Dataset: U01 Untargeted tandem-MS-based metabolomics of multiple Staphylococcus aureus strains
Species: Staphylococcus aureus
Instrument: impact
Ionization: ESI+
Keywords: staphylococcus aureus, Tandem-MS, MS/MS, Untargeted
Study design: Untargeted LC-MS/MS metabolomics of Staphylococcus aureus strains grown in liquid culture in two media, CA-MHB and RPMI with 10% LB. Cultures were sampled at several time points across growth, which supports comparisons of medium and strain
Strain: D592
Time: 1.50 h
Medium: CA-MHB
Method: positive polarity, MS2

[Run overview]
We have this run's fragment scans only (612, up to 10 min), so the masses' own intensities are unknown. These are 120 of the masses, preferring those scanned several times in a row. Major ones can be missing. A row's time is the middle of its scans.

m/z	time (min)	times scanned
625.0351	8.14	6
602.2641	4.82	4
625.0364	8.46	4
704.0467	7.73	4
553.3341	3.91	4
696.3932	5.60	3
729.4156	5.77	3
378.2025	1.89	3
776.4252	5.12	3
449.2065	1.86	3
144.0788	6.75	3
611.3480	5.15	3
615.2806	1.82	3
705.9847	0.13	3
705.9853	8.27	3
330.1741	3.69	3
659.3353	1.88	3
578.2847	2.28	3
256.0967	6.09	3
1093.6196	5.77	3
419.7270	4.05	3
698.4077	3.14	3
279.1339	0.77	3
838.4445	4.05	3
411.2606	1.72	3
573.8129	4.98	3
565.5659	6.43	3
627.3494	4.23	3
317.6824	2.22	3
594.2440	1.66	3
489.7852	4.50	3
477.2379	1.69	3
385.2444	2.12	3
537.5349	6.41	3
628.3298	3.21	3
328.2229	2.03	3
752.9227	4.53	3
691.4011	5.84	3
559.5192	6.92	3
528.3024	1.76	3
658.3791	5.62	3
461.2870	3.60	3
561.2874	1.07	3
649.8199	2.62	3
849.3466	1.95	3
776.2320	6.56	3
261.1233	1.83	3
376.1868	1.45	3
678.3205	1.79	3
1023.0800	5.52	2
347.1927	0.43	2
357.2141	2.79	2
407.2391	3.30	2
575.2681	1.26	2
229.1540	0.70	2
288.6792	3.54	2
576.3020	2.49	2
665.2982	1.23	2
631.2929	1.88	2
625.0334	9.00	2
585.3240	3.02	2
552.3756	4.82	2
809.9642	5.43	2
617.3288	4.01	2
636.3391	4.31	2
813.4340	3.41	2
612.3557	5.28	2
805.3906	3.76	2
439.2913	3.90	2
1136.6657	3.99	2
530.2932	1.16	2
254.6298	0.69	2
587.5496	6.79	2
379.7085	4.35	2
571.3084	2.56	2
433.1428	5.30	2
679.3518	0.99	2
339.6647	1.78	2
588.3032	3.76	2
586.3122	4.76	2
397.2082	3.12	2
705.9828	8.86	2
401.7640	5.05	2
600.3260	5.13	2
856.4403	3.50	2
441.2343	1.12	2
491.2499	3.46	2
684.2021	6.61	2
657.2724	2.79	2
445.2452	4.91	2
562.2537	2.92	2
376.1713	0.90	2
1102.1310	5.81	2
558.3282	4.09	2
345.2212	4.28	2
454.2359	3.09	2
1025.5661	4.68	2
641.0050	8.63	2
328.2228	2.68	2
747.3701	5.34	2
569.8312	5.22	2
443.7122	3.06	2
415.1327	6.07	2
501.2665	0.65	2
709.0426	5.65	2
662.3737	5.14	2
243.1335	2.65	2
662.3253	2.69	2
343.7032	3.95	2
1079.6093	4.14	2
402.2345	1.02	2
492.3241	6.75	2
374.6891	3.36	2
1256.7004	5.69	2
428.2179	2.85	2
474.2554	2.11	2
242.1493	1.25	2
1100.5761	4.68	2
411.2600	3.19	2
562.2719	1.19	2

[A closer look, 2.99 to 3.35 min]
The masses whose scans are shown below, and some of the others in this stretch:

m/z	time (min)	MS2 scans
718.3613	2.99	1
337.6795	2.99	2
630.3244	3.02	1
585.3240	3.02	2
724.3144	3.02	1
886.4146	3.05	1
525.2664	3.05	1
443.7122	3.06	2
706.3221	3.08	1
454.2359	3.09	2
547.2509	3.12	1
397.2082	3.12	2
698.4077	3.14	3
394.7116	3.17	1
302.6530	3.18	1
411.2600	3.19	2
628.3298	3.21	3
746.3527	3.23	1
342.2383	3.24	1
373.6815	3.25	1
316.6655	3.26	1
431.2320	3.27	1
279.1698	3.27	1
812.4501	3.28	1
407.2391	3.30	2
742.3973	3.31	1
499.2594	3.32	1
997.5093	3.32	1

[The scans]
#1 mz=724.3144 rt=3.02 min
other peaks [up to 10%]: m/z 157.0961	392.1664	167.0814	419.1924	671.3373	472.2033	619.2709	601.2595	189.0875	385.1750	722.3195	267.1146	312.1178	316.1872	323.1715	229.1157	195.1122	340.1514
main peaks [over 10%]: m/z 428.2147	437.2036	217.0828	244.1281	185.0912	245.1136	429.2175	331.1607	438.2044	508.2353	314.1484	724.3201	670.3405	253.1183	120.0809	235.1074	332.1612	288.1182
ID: Tentative composition C31H46N7O13+.
Peak assignments: 619.2709 = C28H39N6O10+; 314.1484 = C17H20N3O3+; 267.1146 = C21H15+; 235.1074 = C12H15N2O3+; 217.0828 = C9H9N6O+; 195.1122 = C10H15N2O2+; 185.0912 = C8H13N2O3+; 167.0814 = C8H11N2O2+; 157.0961 = C7H13N2O2+; 120.0809 = C8H10N+

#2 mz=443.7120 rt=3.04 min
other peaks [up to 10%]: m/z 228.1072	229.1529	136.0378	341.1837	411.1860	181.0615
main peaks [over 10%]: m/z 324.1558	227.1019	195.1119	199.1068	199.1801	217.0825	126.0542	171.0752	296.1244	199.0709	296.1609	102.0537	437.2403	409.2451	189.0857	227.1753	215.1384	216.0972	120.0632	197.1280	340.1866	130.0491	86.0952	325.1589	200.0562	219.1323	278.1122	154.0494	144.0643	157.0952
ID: Small ions: 130.0491 C5H8NO3+, 102.0537 C4H8NO2+, 86.0952 C5H12N+. No confident formula. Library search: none.

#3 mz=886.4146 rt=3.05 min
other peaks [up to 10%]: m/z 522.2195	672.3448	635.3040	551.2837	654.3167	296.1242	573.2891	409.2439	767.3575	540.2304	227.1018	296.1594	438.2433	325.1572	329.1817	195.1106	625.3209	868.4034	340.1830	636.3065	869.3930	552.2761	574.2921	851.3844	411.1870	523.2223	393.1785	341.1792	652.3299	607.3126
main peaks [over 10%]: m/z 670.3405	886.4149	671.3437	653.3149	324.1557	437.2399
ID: C37H60N9O16+; most likely C37H59N9O16 as [M+H]+. No structure assigned. This scan alone may not settle the call.

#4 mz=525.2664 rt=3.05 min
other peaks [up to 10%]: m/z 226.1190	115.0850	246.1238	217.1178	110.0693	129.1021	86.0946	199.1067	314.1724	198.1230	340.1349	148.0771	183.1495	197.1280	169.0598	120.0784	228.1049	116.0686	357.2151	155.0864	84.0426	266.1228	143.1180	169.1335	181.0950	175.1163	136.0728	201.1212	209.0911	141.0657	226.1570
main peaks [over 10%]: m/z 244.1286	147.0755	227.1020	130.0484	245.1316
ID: C23H37N6O8+; most likely C23H36N6O8 as [M+H]+. No structure assigned. Class: Polypeptides.
Structure candidates for C23H36N6O8 [M+H]+, most likely first: CC(C)CC(NC(=O)CNC(=O)C1CCC(=O)N1)C(=O)N1CCCC1C(=O)NC(CCC(N)=O)C(=O)O (in silico) 0.06; CCC(C)C(NC(=O)CNC(=O)C1CCC(=O)N1)C(=O)N1CCCC1C(=O)NC(CCC(N)=O)C(=O)O (in silico) 0.04; none of these 0.90
Peak assignments: 244.1286 = C10H18N3O4+; 147.0755 = C5H11N2O3+; 130.0484 = C5H8NO3+; 129.1021 = C6H13N2O+; 115.0850 = C5H11N2O+; 110.0693 = C5H8N3+

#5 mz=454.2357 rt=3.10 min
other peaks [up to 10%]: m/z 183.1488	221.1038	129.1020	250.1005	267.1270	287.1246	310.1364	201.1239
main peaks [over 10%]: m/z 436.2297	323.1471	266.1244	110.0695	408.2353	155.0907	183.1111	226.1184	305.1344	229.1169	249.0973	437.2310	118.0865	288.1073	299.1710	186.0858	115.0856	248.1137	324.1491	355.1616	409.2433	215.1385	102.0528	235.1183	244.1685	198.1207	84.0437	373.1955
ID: Small ions: 118.0865 C5H12NO2+, 115.0856 C5H11N2O+, 84.0437 C4H6NO+. No confident formula. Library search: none.

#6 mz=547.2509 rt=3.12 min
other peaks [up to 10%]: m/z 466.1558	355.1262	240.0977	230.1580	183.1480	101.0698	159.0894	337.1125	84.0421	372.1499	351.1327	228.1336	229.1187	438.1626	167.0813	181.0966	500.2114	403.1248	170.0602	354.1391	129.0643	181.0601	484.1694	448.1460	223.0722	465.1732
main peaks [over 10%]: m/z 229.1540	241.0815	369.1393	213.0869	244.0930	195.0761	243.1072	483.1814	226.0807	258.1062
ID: Elutes with scan 4, and together they fit one molecule, C23H36N6O8, as [M+H]+ there and [M+Na]+ here. Going by this scan only: C25H35N6O8+; most likely C25H34N6O8 as [M+H]+. No structure assigned. Class: Polypeptides. This scan alone may not settle the call.
Structure candidates for C25H34N6O8 [M+H]+, most likely first: CC(C)C(NC(=O)C(CCC(N)=O)NC(=O)C(CC(=O)O)NC(=O)C(N)Cc1c[nH]c2ccccc12)C(=O)O (in silico) 0.19; none of these 0.81
Peak assignments: 500.2114 = C24H30N5O7+ loss of CH5NO; 483.1814 = C24H27N4O7+; 448.1460 = C19H22N5O8+ loss of C6H13N; 372.1499 = C14H22N5O7+; 369.1393 = C15H21N4O7+; 354.1391 = C14H20N5O6+; 351.1327 = C20H19N2O4+; 337.1125 = C14H17N4O6+; 258.1062 = C10H16N3O5+; 240.0977 = C10H14N3O4+; 229.1540 = C11H21N2O3+; 228.1336 = C10H18N3O3+; 226.0807 = C9H12N3O4+; 195.0761 = C9H11N2O3+; 183.1480 = C10H19N2O+; 181.0966 = C9H13N2O2+; 181.0601 = C8H9N2O3+; 170.0602 = C11H8NO+; 167.0813 = C8H11N2O2+; 129.0643 = C5H9N2O2+; 101.0698 = C4H9N2O+

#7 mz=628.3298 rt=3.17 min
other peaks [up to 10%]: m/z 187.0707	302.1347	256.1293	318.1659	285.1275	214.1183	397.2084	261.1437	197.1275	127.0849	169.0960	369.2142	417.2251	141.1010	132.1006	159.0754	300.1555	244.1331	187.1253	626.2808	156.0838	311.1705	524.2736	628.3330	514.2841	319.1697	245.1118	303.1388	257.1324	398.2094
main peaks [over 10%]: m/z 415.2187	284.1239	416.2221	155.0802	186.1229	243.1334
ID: C27H46N7O10+; most likely C27H45N7O10 as [M+H]+. No structure assigned.
Structure candidates for C27H45N7O10 [M+H]+, most likely first: CCC(C)C(NC(=O)C(CCC(=O)O)NC(=O)CNC(=O)C1CCCN1C(=O)C(NC(=O)C(N)CC(N)=O)C(C)C)C(=O)O (in silico) 0.08; CC(C)CC(NC(=O)C(CCC(=O)O)NC(=O)CNC(=O)C1CCCN1C(=O)C(NC(=O)C(N)CC(N)=O)C(C)C)C(=O)O (in silico) 0.03; none of these 0.89
Peak assignments: 628.3330 = C27H46N7O10+ precursor; 397.2084 = C18H29N4O6+; 214.1183 = C9H16N3O3+; 197.1275 = C10H17N2O2+; 186.1229 = C8H16N3O2+; 155.0802 = C7H11N2O2+

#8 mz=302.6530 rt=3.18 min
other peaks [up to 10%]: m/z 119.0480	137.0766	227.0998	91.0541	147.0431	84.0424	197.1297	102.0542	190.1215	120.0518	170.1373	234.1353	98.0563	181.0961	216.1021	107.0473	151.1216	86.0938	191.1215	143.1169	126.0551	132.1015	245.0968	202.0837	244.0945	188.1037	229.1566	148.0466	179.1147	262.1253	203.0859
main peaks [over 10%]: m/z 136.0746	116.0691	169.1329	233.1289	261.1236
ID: Small ions: 91.0541 C7H7+. No confident formula. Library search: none.

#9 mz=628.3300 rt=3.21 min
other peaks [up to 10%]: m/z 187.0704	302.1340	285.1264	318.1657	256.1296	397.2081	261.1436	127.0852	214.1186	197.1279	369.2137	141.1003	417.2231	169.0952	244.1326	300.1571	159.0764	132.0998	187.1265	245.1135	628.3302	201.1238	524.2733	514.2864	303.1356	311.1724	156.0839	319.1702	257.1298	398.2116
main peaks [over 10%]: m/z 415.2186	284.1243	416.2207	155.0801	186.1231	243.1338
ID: C27H46N7O10+; most likely C27H45N7O10 as [M+H]+. No structure assigned.
Structure candidates for C27H45N7O10 [M+H]+, most likely first: CCC(C)C(NC(=O)C(CCC(=O)O)NC(=O)CNC(=O)C1CCCN1C(=O)C(NC(=O)C(N)CC(N)=O)C(C)C)C(=O)O (in silico) 0.08; CC(C)CC(NC(=O)C(CCC(=O)O)NC(=O)CNC(=O)C1CCCN1C(=O)C(NC(=O)C(N)CC(N)=O)C(C)C)C(=O)O (in silico) 0.03; none of these 0.89
Peak assignments: 628.3302 = C27H46N7O10+ precursor; 214.1186 = C9H16N3O3+; 197.1279 = C10H17N2O2+; 186.1231 = C8H16N3O2+; 155.0801 = C7H11N2O2+; 127.0852 = C6H11N2O+

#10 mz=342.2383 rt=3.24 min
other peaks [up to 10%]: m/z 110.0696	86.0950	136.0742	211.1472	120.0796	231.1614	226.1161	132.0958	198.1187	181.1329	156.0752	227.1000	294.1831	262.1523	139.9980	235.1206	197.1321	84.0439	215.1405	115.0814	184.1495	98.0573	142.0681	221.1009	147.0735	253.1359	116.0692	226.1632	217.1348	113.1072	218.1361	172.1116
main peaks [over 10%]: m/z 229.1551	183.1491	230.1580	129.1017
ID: [M+H]+ of C17H31N3O4; probably diprotin A, CCC(C)C(N)C(=O)N1CCCC1C(=O)NC(C(=O)O)C(C)CC or a near isomer.
Structure candidates for C17H31N3O4 [M+H]+, most likely first: diprotin A, CCC(C)C(N)C(=O)N1CCCC1C(=O)NC(C(=O)O)C(C)CC 0.38; Ile-Pro-Leu, CCC(C)C(N)C(=O)N1CCCC1C(=O)NC(CC(C)C)C(=O)O 0.06; Leu-Pro-Ile, CCC(C)C(NC(=O)C1CCCN1C(=O)C(N)CC(C)C)C(=O)O 0.05; none of these 0.51
Peak assignments: 229.1551 = C11H21N2O3+; 183.1491 = C10H19N2O+; 129.1017 = C6H13N2O+; 110.0696 = C5H8N3+; 86.0950 = C5H12N+

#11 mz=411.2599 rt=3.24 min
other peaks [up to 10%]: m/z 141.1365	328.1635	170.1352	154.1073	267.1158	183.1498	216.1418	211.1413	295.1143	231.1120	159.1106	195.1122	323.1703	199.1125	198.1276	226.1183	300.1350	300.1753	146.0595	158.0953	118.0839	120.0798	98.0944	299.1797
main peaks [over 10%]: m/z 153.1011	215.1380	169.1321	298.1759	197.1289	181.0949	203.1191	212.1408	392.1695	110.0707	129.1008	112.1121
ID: C20H35N4O5+; most likely C20H34N4O5 as [M+H]+. No structure assigned.
Peak assignments: 323.1703 = C15H23N4O4+ loss of C5H12O; 298.1759 = C14H24N3O4+; 226.1183 = C10H16N3O3+; 215.1380 = C10H19N2O3+; 212.1408 = C15H18N+; 211.1413 = C11H19N2O2+; 198.1276 = C14H16N+; 197.1289 = C10H17N2O2+; 195.1122 = C10H15N2O2+; 183.1498 = C10H19N2O+; 181.0949 = C9H13N2O2+; 169.1321 = C9H17N2O+; 158.0953 = C11H12N+; 153.1011 = C8H13N2O+; 146.0595 = C9H8NO+; 129.1008 = C6H13N2O+; 120.0798 = C8H10N+; 112.1121 = C7H14N+; 110.0707 = C5H8N3+

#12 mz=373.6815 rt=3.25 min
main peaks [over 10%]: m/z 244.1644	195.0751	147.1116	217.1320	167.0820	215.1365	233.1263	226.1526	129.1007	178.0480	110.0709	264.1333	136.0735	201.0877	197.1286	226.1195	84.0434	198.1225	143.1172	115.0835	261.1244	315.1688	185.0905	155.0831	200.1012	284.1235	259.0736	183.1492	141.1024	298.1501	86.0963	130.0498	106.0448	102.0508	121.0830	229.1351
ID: Small ions: 141.1024 C7H13N2O+, 86.0963 C5H12N+. No confident formula. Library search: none.

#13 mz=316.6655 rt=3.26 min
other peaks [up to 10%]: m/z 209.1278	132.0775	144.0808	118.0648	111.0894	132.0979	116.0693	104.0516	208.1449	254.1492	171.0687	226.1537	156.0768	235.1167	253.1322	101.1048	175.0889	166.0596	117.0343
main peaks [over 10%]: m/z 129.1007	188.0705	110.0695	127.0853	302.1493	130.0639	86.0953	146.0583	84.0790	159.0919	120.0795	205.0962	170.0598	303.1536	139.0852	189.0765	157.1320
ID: Small ions: 116.0693 C5H10NO2+, 86.0953 C5H12N+, 84.0790 C5H10N+. No confident formula. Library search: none.

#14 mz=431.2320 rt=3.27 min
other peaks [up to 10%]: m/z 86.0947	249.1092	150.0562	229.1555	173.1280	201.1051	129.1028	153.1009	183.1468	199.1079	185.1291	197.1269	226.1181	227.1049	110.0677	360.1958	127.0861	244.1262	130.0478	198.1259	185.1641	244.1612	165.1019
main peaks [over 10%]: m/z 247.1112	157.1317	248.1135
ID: Tentatively CCC(C)C(NC(=O)C(C)N)C(=O)N1CCCC1C(=O)NC(CCSC)C(=O)O or a related isomer (C19H34N4O5S, [M+H]+).
Structure candidates for C19H34N4O5S [M+H]+, most likely first: CCC(C)C(NC(=O)C(C)N)C(=O)N1CCCC1C(=O)NC(CCSC)C(=O)O 0.35; CSCCC(NC(=O)C1CCCN1C(=O)C(CC(C)C)NC(=O)C(C)N)C(=O)O 0.18; none of these 0.47
Peak assignments: 249.1092 = C14H17O4+; 247.1112 = C10H19N2O3S+; 157.1317 = C8H17N2O+; 86.0947 = C5H12N+

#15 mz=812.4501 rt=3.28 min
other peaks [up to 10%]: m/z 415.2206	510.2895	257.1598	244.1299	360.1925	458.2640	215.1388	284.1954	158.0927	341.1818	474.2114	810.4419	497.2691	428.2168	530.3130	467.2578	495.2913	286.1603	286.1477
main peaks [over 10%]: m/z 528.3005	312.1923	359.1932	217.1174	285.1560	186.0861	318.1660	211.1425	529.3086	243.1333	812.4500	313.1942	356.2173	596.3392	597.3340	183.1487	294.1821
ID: C36H62N9O12+; most likely C36H61N9O12 as [M+H]+. No structure assigned.
Peak assignments: 812.4500 = C36H62N9O12+ precursor; 284.1954 = C14H26N3O3+; 257.1598 = C11H21N4O3+; 215.1388 = C10H19N2O3+; 211.1425 = C11H19N2O2+; 186.0861 = C7H12N3O3+; 183.1487 = C10H19N2O+

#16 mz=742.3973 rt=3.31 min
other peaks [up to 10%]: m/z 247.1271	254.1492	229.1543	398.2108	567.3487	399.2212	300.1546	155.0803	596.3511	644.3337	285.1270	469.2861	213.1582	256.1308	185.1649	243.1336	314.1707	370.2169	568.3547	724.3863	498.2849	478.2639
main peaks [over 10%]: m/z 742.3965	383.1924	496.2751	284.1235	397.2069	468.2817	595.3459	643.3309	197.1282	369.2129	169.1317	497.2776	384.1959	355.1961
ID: Tentatively CCC(C)C(NC(=O)C(CCC(=O)O)NC(=O)CNC(=O)C1CCCN1C(=O)C(N)C(C)C)C(=O)NC(C(=O)NC(CCC(=O)O)C(=O)O)C(C)C or a related isomer (C33H55N7O12, [M+H]+).
Peak assignments: 742.3965 = C33H56N7O12+ precursor; 724.3863 = C33H54N7O11+ loss of H2O; 643.3309 = C28H47N6O11+ loss of C5H9NO; 254.1492 = C12H20N3O3+; 229.1543 = C11H21N2O3+; 213.1582 = C11H21N2O2+; 197.1282 = C10H17N2O2+; 185.1649 = C10H21N2O+; 169.1317 = C9H17N2O+; 155.0803 = C7H11N2O2+

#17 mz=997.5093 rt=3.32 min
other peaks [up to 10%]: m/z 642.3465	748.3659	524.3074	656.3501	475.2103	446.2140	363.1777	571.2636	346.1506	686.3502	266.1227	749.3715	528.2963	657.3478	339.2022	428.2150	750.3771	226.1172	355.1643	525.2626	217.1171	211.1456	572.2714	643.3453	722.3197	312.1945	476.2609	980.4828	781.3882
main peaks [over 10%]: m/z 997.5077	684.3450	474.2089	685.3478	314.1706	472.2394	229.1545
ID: C46H69N12O13+; most likely C46H68N12O13 as [M+H]+. No structure assigned.
Structure candidates for C46H68N12O13 [M+H]+, most likely first: CC(C)CC(NC(=O)C1CCCN1C(=O)C(CCC(N)=O)NC(=O)C(Cc1cnc[nH]1)NC(=O)C1CCCN1C(=O)C1CCC(=O)N1)C(=O)N1CCCC1C(=O)N1CCCC1C(=O)NC(C(=O)O)C(C)O (in silico) 0.08; CCC(C)C(NC(=O)C1CCCN1C(=O)C(CCC(N)=O)NC(=O)C(Cc1cnc[nH]1)NC(=O)C1CCCN1C(=O)C1CCC(=O)N1)C(=O)N1CCCC1C(=O)N1CCCC1C(=O)NC(C(=O)O)C(C)O (in silico) 0.03; none of these 0.89
Peak assignments: 997.5077 = C46H69N12O13+ precursor; 229.1545 = C11H21N2O3+; 226.1172 = C10H16N3O3+

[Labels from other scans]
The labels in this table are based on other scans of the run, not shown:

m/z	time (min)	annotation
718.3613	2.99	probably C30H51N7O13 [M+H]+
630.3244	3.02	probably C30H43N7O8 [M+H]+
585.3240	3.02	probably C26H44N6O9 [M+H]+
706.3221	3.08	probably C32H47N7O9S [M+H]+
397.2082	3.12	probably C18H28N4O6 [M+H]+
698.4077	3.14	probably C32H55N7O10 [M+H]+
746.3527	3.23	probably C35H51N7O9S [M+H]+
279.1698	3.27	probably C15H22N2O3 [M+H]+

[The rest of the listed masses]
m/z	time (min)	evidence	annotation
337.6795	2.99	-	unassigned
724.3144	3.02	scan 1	tentatively C31H46N7O13+
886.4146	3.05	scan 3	probably C37H59N9O16 [M+H]+
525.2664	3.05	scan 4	probably C23H36N6O8 [M+H]+
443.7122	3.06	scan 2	unassigned
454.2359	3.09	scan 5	unassigned
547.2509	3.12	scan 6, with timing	probably C25H34N6O8 [M+H]+, though it may just be [M+Na]+ of the molecule that gives 525.2664 (C23H36N6O8)
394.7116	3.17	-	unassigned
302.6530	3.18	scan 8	unassigned
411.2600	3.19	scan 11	probably C20H34N4O5 [M+H]+
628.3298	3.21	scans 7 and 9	probably C27H45N7O10 [M+H]+
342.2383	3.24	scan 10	likely diprotin A or an isomer, C17H31N3O4 [M+H]+
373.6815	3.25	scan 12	unassigned
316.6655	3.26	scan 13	unassigned
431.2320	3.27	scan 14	tentatively CCC(C)C(NC(=O)C(C)N)C(=O)N1CCCC1C(=O)NC(CCSC)C(=O)O or an isomer, C19H34N4O5S [M+H]+
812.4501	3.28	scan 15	probably C36H61N9O12 [M+H]+
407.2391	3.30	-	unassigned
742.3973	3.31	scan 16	tentatively CCC(C)C(NC(=O)C(CCC(=O)O)NC(=O)CNC(=O)C1CCCN1C(=O)C(N)C(C)C)C(=O)NC(C(=O)NC(CCC(=O)O)C(=O)O)C(C)C or an isomer, C33H55N7O12 [M+H]+
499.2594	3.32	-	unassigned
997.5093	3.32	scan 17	probably C46H68N12O13 [M+H]+